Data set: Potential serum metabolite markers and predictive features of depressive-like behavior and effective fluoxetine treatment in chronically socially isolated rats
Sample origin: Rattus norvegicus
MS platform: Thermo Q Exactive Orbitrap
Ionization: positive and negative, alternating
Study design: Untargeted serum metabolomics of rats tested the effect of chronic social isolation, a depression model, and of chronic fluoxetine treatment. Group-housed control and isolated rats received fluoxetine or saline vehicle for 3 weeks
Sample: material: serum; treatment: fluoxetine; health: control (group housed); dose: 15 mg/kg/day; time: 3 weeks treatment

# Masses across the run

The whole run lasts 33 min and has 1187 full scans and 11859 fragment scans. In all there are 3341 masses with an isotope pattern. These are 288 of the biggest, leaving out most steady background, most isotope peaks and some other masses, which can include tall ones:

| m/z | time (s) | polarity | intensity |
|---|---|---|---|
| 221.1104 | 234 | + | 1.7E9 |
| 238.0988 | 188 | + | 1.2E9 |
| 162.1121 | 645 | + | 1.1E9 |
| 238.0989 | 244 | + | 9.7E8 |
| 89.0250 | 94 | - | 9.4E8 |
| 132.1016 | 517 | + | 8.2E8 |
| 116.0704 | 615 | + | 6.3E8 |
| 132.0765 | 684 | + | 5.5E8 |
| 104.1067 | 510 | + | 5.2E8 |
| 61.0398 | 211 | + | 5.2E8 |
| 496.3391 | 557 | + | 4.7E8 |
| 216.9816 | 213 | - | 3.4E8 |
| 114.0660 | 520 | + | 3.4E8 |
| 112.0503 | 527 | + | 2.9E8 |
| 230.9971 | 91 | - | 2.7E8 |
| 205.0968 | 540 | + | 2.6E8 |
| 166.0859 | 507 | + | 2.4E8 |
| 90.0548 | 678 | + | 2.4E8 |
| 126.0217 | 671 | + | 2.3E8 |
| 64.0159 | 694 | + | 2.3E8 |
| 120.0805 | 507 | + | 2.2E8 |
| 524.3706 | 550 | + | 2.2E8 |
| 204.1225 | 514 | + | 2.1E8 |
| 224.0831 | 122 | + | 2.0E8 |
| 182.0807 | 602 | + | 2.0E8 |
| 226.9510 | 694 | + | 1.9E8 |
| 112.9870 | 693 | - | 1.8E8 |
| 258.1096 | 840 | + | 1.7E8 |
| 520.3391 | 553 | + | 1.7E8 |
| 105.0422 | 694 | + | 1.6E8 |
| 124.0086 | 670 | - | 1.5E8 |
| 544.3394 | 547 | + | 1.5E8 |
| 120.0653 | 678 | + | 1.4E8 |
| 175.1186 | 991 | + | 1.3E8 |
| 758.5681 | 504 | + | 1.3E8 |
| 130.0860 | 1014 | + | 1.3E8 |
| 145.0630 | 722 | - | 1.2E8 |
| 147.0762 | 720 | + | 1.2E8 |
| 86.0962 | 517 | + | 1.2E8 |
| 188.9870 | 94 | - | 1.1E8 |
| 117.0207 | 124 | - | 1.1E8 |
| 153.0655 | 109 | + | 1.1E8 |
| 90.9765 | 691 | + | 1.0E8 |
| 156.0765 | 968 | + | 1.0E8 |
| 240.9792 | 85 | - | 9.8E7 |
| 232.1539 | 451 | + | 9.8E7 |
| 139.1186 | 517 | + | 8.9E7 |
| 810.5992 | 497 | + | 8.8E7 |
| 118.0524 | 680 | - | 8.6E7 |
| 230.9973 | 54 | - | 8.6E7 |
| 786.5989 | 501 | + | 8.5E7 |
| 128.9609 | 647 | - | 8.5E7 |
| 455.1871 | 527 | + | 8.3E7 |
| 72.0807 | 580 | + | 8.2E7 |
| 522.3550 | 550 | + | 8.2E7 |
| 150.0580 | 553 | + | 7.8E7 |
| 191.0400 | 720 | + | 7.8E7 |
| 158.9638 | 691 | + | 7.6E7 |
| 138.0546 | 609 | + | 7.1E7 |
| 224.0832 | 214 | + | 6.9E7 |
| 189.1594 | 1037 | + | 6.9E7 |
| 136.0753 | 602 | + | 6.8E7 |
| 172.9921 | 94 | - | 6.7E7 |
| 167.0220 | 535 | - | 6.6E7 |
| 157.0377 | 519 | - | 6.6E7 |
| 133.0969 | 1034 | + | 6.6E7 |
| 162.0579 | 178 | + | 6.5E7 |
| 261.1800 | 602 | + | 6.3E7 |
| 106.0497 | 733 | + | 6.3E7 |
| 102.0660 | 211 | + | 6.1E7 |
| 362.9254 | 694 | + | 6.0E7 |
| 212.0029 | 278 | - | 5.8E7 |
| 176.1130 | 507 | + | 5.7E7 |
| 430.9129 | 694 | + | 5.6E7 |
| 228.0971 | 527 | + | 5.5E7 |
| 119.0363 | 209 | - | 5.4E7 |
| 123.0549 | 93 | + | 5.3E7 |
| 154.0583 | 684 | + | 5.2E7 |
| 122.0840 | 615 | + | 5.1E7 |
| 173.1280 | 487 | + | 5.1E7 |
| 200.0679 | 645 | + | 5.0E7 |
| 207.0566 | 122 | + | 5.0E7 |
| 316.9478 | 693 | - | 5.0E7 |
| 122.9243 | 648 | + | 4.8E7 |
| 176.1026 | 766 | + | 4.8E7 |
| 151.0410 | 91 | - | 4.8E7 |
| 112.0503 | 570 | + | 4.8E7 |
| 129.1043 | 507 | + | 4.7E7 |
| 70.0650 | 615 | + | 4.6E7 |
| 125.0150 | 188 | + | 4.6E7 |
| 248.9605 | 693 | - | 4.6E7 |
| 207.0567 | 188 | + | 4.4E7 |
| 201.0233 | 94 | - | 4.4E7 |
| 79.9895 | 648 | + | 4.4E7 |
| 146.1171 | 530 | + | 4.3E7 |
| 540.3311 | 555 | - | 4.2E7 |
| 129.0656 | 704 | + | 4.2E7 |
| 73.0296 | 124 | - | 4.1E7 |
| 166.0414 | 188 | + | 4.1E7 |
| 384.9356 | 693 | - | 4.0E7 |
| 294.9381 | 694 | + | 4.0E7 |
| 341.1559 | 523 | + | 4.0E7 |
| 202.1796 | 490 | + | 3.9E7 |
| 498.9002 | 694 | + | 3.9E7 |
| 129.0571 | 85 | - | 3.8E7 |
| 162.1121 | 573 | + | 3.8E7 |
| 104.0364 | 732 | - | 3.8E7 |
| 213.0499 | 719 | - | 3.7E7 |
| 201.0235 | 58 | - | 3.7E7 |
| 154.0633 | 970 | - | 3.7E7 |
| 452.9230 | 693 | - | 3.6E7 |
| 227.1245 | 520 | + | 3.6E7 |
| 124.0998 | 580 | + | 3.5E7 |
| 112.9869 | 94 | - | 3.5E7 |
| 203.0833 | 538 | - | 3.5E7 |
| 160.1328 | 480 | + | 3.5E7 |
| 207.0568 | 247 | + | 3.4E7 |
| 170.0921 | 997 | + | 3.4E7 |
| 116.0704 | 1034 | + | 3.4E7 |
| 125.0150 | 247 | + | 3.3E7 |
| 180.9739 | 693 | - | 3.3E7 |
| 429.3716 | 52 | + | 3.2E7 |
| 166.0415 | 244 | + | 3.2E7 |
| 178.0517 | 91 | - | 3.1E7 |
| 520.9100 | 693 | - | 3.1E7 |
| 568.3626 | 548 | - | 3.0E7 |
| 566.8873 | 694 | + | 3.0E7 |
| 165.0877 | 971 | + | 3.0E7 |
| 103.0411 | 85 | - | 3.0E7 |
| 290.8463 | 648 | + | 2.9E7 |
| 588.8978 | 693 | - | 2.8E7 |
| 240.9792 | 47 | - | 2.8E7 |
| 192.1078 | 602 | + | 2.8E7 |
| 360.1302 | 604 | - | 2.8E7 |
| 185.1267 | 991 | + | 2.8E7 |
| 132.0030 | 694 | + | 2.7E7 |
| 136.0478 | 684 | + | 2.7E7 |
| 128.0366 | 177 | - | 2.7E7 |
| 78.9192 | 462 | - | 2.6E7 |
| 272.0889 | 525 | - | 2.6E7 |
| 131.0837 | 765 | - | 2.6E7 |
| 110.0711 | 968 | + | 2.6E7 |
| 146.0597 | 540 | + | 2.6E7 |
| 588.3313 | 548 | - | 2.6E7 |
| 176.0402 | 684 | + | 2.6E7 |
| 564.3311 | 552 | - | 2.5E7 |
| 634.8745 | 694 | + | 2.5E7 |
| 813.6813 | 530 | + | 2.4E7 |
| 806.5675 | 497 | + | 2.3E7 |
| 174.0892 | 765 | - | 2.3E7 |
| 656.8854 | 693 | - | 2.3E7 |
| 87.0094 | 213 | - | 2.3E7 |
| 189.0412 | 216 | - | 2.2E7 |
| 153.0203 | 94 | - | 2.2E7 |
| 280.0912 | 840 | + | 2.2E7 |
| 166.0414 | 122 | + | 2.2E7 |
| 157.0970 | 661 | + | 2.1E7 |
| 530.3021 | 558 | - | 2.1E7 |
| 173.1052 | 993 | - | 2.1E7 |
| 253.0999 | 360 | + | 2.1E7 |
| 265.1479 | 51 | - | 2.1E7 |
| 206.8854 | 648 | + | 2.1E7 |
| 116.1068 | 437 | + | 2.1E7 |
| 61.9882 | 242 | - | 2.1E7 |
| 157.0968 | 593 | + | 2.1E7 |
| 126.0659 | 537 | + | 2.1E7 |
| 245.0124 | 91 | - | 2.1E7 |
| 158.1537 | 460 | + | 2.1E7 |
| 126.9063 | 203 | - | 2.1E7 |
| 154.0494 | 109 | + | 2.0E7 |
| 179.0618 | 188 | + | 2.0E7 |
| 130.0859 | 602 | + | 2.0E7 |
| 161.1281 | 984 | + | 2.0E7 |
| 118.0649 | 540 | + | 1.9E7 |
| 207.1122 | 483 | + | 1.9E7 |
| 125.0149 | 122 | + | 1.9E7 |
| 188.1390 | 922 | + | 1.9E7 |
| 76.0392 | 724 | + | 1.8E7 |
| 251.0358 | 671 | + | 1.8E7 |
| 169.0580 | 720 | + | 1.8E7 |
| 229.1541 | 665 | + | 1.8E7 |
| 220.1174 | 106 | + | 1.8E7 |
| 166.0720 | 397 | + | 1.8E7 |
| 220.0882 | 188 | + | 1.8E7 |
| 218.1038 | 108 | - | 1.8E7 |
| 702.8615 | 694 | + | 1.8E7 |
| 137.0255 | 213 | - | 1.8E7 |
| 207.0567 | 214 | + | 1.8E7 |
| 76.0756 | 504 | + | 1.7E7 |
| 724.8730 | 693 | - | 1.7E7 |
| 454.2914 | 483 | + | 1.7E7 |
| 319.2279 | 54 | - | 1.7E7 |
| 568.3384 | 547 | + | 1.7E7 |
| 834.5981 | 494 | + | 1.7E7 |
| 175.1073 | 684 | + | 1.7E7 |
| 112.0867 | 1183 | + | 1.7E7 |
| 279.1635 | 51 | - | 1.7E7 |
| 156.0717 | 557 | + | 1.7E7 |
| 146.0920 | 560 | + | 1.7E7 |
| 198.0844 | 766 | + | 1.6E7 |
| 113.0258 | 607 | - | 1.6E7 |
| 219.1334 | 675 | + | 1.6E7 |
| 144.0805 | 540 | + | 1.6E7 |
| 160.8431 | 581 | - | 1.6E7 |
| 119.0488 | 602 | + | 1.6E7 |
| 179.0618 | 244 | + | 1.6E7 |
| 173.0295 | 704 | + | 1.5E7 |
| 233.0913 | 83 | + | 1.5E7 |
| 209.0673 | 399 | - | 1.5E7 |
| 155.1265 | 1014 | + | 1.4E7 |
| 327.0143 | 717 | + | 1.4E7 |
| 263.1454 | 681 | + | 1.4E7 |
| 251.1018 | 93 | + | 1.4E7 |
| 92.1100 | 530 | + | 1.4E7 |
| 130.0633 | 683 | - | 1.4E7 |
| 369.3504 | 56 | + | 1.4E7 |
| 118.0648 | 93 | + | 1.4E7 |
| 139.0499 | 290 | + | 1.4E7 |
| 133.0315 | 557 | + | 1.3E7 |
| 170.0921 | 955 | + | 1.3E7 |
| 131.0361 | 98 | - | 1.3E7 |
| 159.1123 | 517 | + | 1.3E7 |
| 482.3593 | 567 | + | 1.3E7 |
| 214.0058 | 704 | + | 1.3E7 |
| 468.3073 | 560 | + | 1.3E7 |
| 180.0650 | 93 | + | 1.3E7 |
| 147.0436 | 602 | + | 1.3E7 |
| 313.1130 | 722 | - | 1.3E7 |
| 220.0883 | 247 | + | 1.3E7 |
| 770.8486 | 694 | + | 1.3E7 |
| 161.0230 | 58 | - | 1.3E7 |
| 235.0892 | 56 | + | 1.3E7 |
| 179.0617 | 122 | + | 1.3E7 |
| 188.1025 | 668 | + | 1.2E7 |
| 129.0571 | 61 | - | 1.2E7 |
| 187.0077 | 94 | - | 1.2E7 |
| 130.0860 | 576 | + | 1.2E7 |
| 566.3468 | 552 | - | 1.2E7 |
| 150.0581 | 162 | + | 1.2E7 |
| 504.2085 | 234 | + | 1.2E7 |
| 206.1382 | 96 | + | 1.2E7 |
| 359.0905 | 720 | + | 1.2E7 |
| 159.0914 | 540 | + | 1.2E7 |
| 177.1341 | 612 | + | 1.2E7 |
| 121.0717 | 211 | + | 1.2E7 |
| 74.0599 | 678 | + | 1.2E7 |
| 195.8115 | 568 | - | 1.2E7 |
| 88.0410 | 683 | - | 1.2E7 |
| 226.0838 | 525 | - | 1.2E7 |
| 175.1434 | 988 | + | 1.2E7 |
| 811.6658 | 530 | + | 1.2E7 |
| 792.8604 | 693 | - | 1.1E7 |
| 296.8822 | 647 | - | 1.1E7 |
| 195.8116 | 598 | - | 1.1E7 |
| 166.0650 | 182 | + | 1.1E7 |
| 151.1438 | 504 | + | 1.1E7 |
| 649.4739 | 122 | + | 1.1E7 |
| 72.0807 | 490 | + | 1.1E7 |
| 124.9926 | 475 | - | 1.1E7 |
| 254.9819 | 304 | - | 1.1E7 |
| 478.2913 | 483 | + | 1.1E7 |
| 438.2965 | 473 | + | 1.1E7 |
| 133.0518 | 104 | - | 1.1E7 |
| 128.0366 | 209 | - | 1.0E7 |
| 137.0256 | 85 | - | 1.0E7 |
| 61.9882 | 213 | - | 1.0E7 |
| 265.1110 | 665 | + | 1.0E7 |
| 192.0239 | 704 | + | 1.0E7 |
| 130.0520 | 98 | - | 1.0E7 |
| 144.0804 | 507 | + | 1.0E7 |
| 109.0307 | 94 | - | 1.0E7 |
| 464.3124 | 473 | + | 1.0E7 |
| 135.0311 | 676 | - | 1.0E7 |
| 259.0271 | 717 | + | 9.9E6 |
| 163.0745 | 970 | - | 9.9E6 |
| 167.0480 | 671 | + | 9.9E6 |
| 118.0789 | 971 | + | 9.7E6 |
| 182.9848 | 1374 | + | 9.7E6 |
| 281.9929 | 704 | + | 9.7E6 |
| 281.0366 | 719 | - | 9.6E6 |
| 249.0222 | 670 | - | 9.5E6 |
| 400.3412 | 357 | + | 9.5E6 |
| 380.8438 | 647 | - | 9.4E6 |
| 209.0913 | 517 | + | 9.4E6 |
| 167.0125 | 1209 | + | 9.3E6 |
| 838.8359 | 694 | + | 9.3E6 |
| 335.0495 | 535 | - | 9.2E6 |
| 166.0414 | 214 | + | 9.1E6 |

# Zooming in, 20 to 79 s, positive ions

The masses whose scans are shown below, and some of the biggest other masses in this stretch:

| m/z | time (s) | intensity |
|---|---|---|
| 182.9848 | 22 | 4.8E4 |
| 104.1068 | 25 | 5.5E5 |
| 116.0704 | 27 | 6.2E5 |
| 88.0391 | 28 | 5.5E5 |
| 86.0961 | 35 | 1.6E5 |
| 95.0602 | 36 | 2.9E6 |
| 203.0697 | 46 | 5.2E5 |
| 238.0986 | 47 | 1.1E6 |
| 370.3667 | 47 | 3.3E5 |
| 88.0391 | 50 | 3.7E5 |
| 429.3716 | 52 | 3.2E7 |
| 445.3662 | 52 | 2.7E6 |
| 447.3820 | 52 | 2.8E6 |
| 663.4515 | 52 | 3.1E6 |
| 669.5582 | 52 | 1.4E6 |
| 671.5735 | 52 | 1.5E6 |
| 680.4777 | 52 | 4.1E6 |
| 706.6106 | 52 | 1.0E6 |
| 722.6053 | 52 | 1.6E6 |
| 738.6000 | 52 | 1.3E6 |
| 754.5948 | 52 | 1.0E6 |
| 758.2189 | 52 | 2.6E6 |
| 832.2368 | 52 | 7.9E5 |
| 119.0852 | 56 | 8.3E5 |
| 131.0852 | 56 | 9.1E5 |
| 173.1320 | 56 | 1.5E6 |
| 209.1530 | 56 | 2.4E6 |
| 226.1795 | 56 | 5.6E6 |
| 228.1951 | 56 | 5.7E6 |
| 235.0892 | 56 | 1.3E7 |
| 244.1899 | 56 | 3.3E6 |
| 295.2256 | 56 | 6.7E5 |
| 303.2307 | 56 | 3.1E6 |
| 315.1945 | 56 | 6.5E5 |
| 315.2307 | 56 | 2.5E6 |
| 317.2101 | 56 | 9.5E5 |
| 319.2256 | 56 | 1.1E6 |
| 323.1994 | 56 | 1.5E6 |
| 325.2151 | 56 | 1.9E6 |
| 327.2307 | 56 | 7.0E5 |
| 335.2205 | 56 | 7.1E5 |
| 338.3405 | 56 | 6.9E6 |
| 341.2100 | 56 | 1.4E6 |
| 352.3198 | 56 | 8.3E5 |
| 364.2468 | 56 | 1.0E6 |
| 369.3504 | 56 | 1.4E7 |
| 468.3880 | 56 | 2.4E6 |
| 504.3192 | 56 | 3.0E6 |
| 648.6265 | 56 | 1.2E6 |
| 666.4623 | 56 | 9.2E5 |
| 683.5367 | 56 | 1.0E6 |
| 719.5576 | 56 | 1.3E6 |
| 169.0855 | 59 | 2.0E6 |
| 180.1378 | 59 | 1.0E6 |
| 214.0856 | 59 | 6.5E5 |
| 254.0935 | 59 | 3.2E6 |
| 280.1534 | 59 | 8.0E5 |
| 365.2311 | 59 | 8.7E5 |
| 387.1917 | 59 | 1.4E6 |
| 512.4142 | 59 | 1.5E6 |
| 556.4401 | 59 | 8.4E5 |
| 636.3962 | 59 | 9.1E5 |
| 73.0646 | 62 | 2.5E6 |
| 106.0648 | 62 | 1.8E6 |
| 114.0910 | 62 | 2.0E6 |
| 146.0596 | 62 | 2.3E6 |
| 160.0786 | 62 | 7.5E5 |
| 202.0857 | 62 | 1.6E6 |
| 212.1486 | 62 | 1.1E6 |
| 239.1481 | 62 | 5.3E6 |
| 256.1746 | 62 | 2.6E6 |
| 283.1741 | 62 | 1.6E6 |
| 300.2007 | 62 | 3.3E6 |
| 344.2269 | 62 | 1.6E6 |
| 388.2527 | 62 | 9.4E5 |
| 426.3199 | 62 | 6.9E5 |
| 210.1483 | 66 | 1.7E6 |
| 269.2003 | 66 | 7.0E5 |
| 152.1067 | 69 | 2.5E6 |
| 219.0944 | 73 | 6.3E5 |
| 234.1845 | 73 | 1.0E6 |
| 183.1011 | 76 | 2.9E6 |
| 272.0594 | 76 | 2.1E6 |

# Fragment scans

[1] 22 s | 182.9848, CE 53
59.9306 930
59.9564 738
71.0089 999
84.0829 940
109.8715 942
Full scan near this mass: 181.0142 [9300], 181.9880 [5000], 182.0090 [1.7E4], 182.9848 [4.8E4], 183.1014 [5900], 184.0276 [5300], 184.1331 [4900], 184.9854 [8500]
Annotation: Likely inorganic or metal-containing ion. A better scan would help confirm this.

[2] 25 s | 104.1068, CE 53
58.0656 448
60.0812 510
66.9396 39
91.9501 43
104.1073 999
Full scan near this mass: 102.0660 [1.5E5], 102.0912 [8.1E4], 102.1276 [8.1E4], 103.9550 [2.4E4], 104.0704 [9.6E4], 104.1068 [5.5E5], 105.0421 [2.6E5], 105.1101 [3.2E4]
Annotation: Fragments: 60.0812 C3H10N+, 58.0656 C3H8N+. The ion is C5H14NO+. Likely class: Organonitrogen compounds.

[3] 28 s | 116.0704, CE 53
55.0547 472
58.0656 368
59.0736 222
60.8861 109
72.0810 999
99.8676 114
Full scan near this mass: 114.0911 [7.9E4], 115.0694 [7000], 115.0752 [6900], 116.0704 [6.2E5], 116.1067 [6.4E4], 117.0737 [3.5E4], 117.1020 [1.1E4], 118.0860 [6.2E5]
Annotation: Fragments: 72.0810 C4H10N+, 58.0656 C3H8N+, 55.0547 C4H7+. The ion is C5H10NO2+.

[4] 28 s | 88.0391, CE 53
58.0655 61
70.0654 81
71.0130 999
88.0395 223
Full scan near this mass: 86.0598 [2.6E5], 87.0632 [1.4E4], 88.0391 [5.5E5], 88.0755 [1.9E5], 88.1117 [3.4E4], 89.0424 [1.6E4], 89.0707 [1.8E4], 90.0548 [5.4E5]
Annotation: The ion is C3H6NO2+.

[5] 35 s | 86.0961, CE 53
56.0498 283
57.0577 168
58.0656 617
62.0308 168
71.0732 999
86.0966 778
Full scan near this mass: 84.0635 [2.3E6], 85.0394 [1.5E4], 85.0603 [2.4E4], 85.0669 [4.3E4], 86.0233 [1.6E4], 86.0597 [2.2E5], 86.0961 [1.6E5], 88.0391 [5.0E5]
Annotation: The ion is C5H12N+. Likely class: Organonitrogen compounds.

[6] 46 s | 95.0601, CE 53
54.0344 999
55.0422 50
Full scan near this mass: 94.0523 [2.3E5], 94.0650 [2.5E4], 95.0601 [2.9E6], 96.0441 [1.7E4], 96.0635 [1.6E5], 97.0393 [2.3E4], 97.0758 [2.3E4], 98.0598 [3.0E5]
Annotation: The ion is C5H7N2+.

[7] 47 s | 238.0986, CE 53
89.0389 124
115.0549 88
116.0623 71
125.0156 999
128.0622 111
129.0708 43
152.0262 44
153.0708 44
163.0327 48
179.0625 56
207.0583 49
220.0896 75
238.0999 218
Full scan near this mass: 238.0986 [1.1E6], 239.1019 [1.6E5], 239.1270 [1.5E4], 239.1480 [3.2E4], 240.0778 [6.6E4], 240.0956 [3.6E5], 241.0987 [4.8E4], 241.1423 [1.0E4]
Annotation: The ion is C13H17ClNO+. Likely class: Benzene and substituted derivatives.

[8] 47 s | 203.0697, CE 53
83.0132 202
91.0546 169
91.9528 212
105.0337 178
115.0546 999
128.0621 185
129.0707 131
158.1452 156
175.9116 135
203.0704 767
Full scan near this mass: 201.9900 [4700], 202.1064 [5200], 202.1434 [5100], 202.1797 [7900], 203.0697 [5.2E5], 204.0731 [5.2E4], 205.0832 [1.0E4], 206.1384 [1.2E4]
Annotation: The ion is C12H11O3+.

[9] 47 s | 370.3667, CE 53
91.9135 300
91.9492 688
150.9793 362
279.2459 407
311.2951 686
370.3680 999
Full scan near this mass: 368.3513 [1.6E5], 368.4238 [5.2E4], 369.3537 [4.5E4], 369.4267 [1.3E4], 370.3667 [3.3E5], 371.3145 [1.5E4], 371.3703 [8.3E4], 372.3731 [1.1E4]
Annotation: Ion formula probably C23H48NO2+. Much of the strong signal is not assigned to this ion.

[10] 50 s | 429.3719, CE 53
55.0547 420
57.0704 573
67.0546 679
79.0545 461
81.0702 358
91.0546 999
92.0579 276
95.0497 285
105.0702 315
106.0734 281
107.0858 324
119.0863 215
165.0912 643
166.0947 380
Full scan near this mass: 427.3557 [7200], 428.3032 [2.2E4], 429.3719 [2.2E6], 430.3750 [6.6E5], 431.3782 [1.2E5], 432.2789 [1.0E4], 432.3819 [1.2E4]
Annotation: The ion is C29H49O2+.
Possible structures for C29H48O2 [M+H]+ (probability):
Cc1c(C)c2c(c(C)c1O)C=CC(C)(CCCC(C)CCCC(C)CCCC(C)C)O2 (36%)
CC(=CCC1=C(C)C(=O)C(C)=C(C)C1=O)CCCC(C)CCCC(C)CCCC(C)C (10%)
not listed (54%)

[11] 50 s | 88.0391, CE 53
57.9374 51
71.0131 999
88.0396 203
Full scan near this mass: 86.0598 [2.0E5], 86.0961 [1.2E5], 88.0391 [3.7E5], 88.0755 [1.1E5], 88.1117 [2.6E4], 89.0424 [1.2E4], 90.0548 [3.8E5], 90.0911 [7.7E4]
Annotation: The ion is C3H6NO2+. A better scan would help confirm this.

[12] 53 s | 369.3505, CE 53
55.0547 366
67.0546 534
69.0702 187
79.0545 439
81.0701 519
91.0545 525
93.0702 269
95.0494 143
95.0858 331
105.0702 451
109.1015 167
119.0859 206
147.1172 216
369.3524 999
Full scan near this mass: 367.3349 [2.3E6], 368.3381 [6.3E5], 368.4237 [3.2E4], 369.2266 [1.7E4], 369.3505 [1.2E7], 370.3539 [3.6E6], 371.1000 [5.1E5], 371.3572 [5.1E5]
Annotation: Assigned ions: 91.0545 C7H7+, 81.0701 C6H9+, 67.0546 C5H7+. The ion is C27H45+.

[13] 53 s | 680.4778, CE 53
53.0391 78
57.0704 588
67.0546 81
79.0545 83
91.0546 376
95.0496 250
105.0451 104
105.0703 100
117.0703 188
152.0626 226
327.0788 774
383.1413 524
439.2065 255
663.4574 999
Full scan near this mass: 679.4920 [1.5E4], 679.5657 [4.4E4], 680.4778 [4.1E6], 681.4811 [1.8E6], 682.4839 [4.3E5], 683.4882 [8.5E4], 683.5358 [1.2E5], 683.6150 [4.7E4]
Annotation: The ion is C42H67NO4P+. Likely class: Organic phosphoric acids and derivatives.

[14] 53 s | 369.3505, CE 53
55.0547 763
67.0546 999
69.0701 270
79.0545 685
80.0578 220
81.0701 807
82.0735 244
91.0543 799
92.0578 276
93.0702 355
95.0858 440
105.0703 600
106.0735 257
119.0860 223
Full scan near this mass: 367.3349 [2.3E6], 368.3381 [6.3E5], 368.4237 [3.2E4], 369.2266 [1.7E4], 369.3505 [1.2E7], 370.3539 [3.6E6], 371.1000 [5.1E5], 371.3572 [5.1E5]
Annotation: Peaks explained: 105.0703 C8H9+, 91.0543 C7H7+, 81.0701 C6H9+, 79.0545 C6H7+, 67.0546 C5H7+, 55.0547 C4H7+. The ion is C27H45+.

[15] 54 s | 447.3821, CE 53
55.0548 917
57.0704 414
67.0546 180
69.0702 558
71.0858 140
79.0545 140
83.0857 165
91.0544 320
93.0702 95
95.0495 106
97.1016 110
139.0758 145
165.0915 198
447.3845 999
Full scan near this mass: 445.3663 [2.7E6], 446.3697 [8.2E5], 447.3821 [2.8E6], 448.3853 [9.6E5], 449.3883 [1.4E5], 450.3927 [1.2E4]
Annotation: The ion is C29H51O3+. Likely class: Prenol lipids.

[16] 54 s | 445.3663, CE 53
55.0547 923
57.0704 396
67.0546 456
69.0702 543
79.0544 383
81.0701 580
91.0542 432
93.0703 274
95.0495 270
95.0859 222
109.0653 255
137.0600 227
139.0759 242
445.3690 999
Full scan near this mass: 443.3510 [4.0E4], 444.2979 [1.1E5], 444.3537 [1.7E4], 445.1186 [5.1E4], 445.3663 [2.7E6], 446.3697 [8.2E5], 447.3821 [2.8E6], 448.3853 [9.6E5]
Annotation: Peaks explained: 81.0701 C6H9+, 69.0702 C5H9+, 55.0547 C4H7+. The ion is C29H49O3+.

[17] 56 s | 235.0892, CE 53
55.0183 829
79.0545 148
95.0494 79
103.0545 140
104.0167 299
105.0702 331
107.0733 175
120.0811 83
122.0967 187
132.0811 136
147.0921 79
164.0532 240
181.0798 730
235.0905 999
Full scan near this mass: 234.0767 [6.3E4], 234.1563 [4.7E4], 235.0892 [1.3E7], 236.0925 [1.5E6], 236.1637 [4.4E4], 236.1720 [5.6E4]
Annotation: Fragment formulas: 181.0798 C9H13N2S+, 105.0702 C8H9+, 55.0183 C3H3O+. Likely formula C12H14N2OS ([M+H]+, ion C12H15N2OS+). Likely class: Benzene and substituted derivatives.
Possible structures for C12H14N2OS [M+H]+ (probability):
2-(2,6-dimethylphenyl)imino-1,3-thiazinan-4-one, Cc1cccc(C)c1N=C1NC(=O)CCS1 (49%)
2-(2,4-dimethylphenyl)imino-1,3-thiazinan-4-one, Cc1ccc(N=C2NC(=O)CCS2)c(C)c1 (13%)
not listed (38%)

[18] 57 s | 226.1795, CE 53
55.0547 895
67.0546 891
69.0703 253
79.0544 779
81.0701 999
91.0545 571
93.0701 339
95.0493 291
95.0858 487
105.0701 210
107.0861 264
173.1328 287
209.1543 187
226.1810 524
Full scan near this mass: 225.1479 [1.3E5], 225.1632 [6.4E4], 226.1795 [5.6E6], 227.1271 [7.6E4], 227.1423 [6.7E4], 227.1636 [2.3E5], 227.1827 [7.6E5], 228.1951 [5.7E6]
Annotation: The ion is C13H24NO2+.

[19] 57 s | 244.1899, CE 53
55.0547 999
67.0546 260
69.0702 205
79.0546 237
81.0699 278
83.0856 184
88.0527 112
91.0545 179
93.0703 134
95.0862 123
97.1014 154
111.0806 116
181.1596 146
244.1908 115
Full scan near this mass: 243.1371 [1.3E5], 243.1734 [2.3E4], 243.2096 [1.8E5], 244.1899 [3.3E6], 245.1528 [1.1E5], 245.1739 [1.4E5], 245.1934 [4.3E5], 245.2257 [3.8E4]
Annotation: The ion is C13H26NO3+.

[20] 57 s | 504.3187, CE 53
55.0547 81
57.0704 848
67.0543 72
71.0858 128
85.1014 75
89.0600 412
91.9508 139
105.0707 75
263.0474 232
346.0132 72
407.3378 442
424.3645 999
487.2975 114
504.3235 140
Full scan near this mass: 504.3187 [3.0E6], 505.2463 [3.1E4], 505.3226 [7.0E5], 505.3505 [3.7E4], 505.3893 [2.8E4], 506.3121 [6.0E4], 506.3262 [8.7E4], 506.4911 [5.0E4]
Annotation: Mass differences fit SO3 to 424.3645.

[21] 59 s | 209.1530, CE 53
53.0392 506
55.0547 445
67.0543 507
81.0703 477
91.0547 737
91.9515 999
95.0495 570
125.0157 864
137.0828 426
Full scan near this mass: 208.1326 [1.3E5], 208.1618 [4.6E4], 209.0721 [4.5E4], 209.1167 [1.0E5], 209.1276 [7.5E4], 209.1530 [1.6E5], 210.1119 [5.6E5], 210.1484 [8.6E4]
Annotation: Elutes with scan 18, and the two masses fit one molecule, C13H20O2, as [M+NH4]+ there and [M+H]+ here. So this ion is probably C13H21O2+.

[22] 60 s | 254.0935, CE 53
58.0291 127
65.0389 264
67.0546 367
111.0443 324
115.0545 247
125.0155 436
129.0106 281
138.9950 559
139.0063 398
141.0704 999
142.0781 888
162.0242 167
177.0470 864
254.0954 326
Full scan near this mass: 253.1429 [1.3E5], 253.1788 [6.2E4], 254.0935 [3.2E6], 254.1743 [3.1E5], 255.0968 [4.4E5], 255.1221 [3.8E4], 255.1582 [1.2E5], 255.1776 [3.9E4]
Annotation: Fragments: 177.0470 C11H10Cl+, 141.0704 C11H9+, 138.9950 C7H4ClO+, 125.0155 C7H6Cl+, 111.0443 C6H7O2+, 67.0546 C5H7+. Likely formula C13H16ClNO2 ([M+H]+, ion C13H17ClNO2+).
Possible structures for C13H16ClNO2 [M+H]+ (probability):
Cyclohexanone, 2-(2-chlorophenyl)-6-hydroxy-2-(methylamino), CNC1(c2ccccc2Cl)CCCC(O)C1=O (35%)
CNC1(c2ccccc2Cl)CCC(O)CC1=O (12%)
not listed (53%)

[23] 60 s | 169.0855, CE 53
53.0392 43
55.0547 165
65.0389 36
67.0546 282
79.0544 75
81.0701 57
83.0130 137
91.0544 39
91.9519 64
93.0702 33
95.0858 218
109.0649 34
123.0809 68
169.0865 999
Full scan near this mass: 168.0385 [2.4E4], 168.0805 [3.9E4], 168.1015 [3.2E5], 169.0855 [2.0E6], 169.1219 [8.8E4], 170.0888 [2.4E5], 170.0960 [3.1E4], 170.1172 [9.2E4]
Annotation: Assigned ions: 95.0858 C7H11+, 83.0130 C4H3O2+, 67.0546 C5H7+, 55.0547 C4H7+. Likely formula C9H12O3 ([M+H]+, ion C9H13O3+). Likely class: Pyrans.
Possible structures for C9H12O3 [M+H]+ (probability):
CCc1oc(=O)c(C)c(O)c1C (18%)
Germicidin D, Cc1c(O)cc(C(C)C)oc1=O (4%)
not listed (78%)

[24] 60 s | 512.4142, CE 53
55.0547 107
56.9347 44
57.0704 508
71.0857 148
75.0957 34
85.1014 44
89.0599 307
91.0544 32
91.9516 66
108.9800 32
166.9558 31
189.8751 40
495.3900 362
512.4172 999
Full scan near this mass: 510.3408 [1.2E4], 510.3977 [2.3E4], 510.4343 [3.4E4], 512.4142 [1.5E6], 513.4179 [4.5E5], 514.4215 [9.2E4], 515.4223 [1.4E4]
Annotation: Tentatively Dodecylheptaglycol, CCCCCCCCCCCCOCCOCCOCCOCCOCCOCCOCCO or a related isomer (C26H54O8, [M+NH4]+). Likely class: Organooxygen compounds.

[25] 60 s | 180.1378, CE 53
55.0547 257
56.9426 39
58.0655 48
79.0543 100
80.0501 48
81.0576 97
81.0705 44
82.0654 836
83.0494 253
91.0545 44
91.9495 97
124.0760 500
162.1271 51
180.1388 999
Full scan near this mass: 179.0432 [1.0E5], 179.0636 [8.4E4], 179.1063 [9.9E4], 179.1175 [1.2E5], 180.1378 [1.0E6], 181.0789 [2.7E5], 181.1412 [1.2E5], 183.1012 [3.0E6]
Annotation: The ion is C11H18NO+.

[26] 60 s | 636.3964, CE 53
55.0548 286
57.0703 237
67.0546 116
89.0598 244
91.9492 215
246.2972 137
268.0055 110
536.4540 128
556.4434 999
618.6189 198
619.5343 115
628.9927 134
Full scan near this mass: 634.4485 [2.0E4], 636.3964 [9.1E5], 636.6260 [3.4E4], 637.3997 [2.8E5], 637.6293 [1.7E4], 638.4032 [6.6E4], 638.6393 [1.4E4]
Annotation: Mass differences fit SO3 to 556.4434.

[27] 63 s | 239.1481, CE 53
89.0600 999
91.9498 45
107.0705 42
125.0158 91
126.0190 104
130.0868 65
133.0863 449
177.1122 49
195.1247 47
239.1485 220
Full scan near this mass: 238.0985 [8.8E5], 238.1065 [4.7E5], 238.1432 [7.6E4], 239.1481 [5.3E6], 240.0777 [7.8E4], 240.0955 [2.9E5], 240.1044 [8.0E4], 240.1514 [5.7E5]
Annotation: Likely pentaethylene glycol, OCCOCCOCCOCCOCCO (C10H22O6, [M+H]+). Likely class: Organooxygen compounds.
Possible structures for C10H22O6 [M+H]+ (probability):
pentaethylene glycol, OCCOCCOCCOCCOCCO (88%)
not listed (12%)

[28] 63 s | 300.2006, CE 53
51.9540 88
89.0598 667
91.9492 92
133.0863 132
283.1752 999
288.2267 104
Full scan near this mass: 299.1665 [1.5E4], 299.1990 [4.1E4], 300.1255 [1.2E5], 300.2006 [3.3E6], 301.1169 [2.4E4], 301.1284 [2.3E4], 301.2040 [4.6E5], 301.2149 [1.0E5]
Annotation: Assigned ions: 283.1752 C12H27O7+, 89.0598 C4H9O2+. [M+NH4]+ of C12H26O7: Hexaethylene glycol, OCCOCCOCCOCCOCCOCCO. Likely class: Organooxygen compounds.
Possible structures for C12H26O7 [M+NH4]+ (probability):
Hexaethylene glycol, OCCOCCOCCOCCOCCOCCO (91%)
not listed (9%)

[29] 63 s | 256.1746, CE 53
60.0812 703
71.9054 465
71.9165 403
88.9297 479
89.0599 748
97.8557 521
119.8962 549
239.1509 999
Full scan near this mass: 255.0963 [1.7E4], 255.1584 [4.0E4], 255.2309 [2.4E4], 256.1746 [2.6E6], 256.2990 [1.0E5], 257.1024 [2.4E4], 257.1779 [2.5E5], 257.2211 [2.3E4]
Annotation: Elutes with scan 27, and together they fit one molecule, C10H22O6, as [M+H]+ there and [M+NH4]+ here. That would make the ion C10H26NO6+.

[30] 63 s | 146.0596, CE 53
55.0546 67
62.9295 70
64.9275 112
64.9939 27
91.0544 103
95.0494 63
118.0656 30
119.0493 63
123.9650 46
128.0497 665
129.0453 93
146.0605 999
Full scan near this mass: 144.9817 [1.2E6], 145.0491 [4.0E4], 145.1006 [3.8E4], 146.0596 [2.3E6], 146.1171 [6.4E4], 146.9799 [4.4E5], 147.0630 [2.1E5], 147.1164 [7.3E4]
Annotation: The ion is C9H8NO+. Likely class: Isoquinolines and derivatives. Possibly formed in the source.

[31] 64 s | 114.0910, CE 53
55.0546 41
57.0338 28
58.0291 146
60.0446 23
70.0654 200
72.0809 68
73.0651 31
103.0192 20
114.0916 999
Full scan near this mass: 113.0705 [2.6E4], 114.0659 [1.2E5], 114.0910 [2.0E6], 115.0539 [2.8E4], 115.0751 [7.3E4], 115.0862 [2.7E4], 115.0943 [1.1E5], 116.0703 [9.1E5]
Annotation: Assigned product ions: 72.0809 C4H10N+, 70.0654 C4H8N+, 58.0291 C2H4NO+. The ion is C6H12NO+.

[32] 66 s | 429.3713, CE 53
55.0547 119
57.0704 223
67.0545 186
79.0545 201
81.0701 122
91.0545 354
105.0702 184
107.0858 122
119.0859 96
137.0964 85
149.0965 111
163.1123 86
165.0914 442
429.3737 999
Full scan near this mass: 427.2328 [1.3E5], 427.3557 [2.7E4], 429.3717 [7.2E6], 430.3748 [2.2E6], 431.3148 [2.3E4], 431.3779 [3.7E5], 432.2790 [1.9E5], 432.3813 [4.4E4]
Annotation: The ion is C29H49O2+.

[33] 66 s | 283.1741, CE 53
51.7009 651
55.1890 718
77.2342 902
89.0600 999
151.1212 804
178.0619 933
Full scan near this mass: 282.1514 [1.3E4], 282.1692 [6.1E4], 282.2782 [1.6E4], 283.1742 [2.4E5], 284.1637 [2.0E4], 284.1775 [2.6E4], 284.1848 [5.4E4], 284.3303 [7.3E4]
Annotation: Appears at about the same time as scan 28, and the two masses fit one molecule, C12H26O7, as [M+NH4]+ there and [M+H]+ here. So this ion is probably C12H27O7+.

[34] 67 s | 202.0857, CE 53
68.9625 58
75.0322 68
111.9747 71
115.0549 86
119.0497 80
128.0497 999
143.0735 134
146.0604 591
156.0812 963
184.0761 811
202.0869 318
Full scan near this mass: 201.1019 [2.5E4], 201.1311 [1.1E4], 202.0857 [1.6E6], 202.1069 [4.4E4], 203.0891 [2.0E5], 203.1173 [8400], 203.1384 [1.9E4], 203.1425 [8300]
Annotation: Formula C12H11NO2 ([M+H]+), rings plus double bonds: 8. No structure assigned.

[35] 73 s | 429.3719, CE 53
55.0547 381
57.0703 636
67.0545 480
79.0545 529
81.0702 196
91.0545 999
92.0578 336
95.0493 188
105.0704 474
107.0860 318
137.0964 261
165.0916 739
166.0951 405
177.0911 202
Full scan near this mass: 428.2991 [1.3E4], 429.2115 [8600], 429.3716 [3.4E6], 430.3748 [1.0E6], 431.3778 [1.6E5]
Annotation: Assigned ions: 165.0916 C10H13O2+, 91.0545 C7H7+, 57.0703 C4H9+. The ion is C29H49O2+.
Possible structures for C29H48O2 [M+H]+ (probability):
Cc1c(C)c2c(c(C)c1O)C=CC(C)(CCCC(C)CCCC(C)CCCC(C)C)O2 (36%)
CC(=CCC1=C(C)C(=O)C(C)=C(C)C1=O)CCCC(C)CCCC(C)CCCC(C)C (10%)
not listed (54%)

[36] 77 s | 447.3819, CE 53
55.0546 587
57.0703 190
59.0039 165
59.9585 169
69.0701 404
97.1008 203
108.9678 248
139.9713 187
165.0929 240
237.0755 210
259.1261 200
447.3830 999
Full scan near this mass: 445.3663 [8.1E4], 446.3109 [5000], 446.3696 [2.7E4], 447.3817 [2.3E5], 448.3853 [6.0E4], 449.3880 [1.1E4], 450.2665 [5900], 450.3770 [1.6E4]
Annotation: The ion is C29H51O3+. A better scan would help confirm this.

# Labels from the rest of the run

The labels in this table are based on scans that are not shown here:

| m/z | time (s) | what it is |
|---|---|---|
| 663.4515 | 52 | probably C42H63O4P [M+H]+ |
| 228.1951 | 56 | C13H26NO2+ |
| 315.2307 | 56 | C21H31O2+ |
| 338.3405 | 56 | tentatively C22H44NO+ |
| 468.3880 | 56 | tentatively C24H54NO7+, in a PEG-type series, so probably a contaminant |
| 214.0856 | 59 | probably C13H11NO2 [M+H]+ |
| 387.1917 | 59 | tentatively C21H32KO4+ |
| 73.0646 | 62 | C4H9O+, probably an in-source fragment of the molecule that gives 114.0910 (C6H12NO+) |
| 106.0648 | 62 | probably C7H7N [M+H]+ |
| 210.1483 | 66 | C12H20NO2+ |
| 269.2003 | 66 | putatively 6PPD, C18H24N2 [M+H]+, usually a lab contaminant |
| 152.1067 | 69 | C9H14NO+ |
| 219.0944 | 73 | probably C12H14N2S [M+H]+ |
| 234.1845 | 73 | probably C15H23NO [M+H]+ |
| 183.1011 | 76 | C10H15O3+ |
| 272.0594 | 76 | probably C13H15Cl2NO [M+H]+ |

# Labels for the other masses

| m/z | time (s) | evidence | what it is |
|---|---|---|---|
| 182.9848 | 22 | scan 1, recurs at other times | probably an inorganic or metal-containing ion (perhaps background, or a peak's tail) |
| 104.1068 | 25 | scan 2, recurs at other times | C5H14NO+ (perhaps background, or a peak's tail) |
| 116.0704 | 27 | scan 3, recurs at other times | C5H10NO2+ (perhaps background, or a peak's tail) |
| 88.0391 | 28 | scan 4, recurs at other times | C3H6NO2+ (perhaps background, or a peak's tail) |
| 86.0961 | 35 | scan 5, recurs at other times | C5H12N+ (perhaps background, or a peak's tail) |
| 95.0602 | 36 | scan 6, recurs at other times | C5H7N2+ (perhaps background, or a peak's tail) |
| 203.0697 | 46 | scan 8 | C12H11O3+ |
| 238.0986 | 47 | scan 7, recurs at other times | C13H17ClNO+ (perhaps background, or a peak's tail) |
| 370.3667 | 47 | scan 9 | tentatively C23H48NO2+ (the spectrum may be mixed) |
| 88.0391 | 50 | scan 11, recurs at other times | probably C3H6NO2+ (perhaps background, or a peak's tail) |
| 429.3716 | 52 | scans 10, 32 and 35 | C29H49O2+ |
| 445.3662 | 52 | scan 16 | C29H49O3+ |
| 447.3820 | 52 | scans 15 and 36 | C29H51O3+ |
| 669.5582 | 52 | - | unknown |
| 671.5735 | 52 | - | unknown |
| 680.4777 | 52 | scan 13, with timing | probably [M+NH4]+ of the molecule that gives 663.4515 (C42H63O4P) |
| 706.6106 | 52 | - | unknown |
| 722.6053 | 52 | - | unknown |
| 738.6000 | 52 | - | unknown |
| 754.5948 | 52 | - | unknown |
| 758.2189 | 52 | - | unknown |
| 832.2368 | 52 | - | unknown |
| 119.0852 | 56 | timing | probably an in-source fragment of the molecule that gives 369.3504 (C27H45+) |
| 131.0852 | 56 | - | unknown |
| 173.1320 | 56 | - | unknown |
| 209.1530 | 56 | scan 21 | tentatively C13H21O2+ (the spectrum may be mixed) |
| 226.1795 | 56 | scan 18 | C13H24NO2+ |
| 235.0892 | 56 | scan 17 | probably C12H14N2OS [M+H]+ |
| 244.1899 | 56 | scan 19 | C13H26NO3+ |
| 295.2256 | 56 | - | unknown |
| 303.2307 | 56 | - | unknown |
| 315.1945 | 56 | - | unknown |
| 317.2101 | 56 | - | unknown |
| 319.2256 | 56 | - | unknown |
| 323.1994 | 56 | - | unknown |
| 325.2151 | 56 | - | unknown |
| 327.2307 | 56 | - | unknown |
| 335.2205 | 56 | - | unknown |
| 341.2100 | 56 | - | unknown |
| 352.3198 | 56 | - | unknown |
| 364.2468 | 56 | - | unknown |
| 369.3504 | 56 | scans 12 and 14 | C27H45+ |
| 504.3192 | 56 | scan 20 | unknown |
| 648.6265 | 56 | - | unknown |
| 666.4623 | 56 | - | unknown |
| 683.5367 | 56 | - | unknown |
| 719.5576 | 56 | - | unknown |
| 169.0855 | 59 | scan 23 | probably C9H12O3 [M+H]+ |
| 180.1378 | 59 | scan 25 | C11H18NO+ |
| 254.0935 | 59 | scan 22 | probably C13H16ClNO2 [M+H]+ |
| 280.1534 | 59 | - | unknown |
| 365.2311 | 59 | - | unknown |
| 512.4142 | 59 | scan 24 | tentatively Dodecylheptaglycol or an isomer, C26H54O8 [M+NH4]+, usually a lab contaminant |
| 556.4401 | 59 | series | probably a PEG-type polymer or detergent, one of a series 44.026 Da apart in neutral mass |
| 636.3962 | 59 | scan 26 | unknown |
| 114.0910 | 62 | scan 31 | C6H12NO+ |
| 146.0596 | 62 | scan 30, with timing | C9H8NO+, probably an in-source fragment of the molecule that gives 202.0857 (C12H11NO2) |
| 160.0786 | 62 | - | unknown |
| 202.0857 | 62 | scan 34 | probably C12H11NO2 [M+H]+ |
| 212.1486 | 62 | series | probably a PEG-type polymer or detergent, one of a series 44.026 Da apart in neutral mass |
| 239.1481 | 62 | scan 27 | likely pentaethylene glycol, C10H22O6 [M+H]+, usually a lab contaminant |
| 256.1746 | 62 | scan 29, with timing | probably [M+NH4]+ of the molecule that gives 239.1481 (likely pentaethylene glycol), usually a lab contaminant |
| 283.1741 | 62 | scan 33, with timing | probably [M+H]+ of the molecule that gives 300.2007 (Hexaethylene glycol), usually a lab contaminant |
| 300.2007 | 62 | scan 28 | Hexaethylene glycol, C12H26O7 [M+NH4]+, usually a lab contaminant |
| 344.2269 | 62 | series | probably a PEG-type polymer or detergent, one of a series 44.026 Da apart in neutral mass |
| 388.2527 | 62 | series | probably a PEG-type polymer or detergent, one of a series 44.026 Da apart in neutral mass |
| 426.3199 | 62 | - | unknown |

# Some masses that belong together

- At 52 s, 2 masses probably come from one molecule, C42H63O4P: 663.4515 [M+H]+ and 680.4777 [M+NH4]+.
- At 62 s, 2 masses probably come from one molecule, likely pentaethylene glycol (C10H22O6), usually a lab contaminant: 239.1481 [M+H]+ and 256.1746 [M+NH4]+.
- At 62 s, 2 masses probably come from one molecule, Hexaethylene glycol (C12H26O7), usually a lab contaminant: 300.2007 [M+NH4]+ and 283.1741 [M+H]+.
- At 62 s, 2 masses probably come from one molecule, C12H11NO2: 202.0857 [M+H]+ and 146.0596 fragment.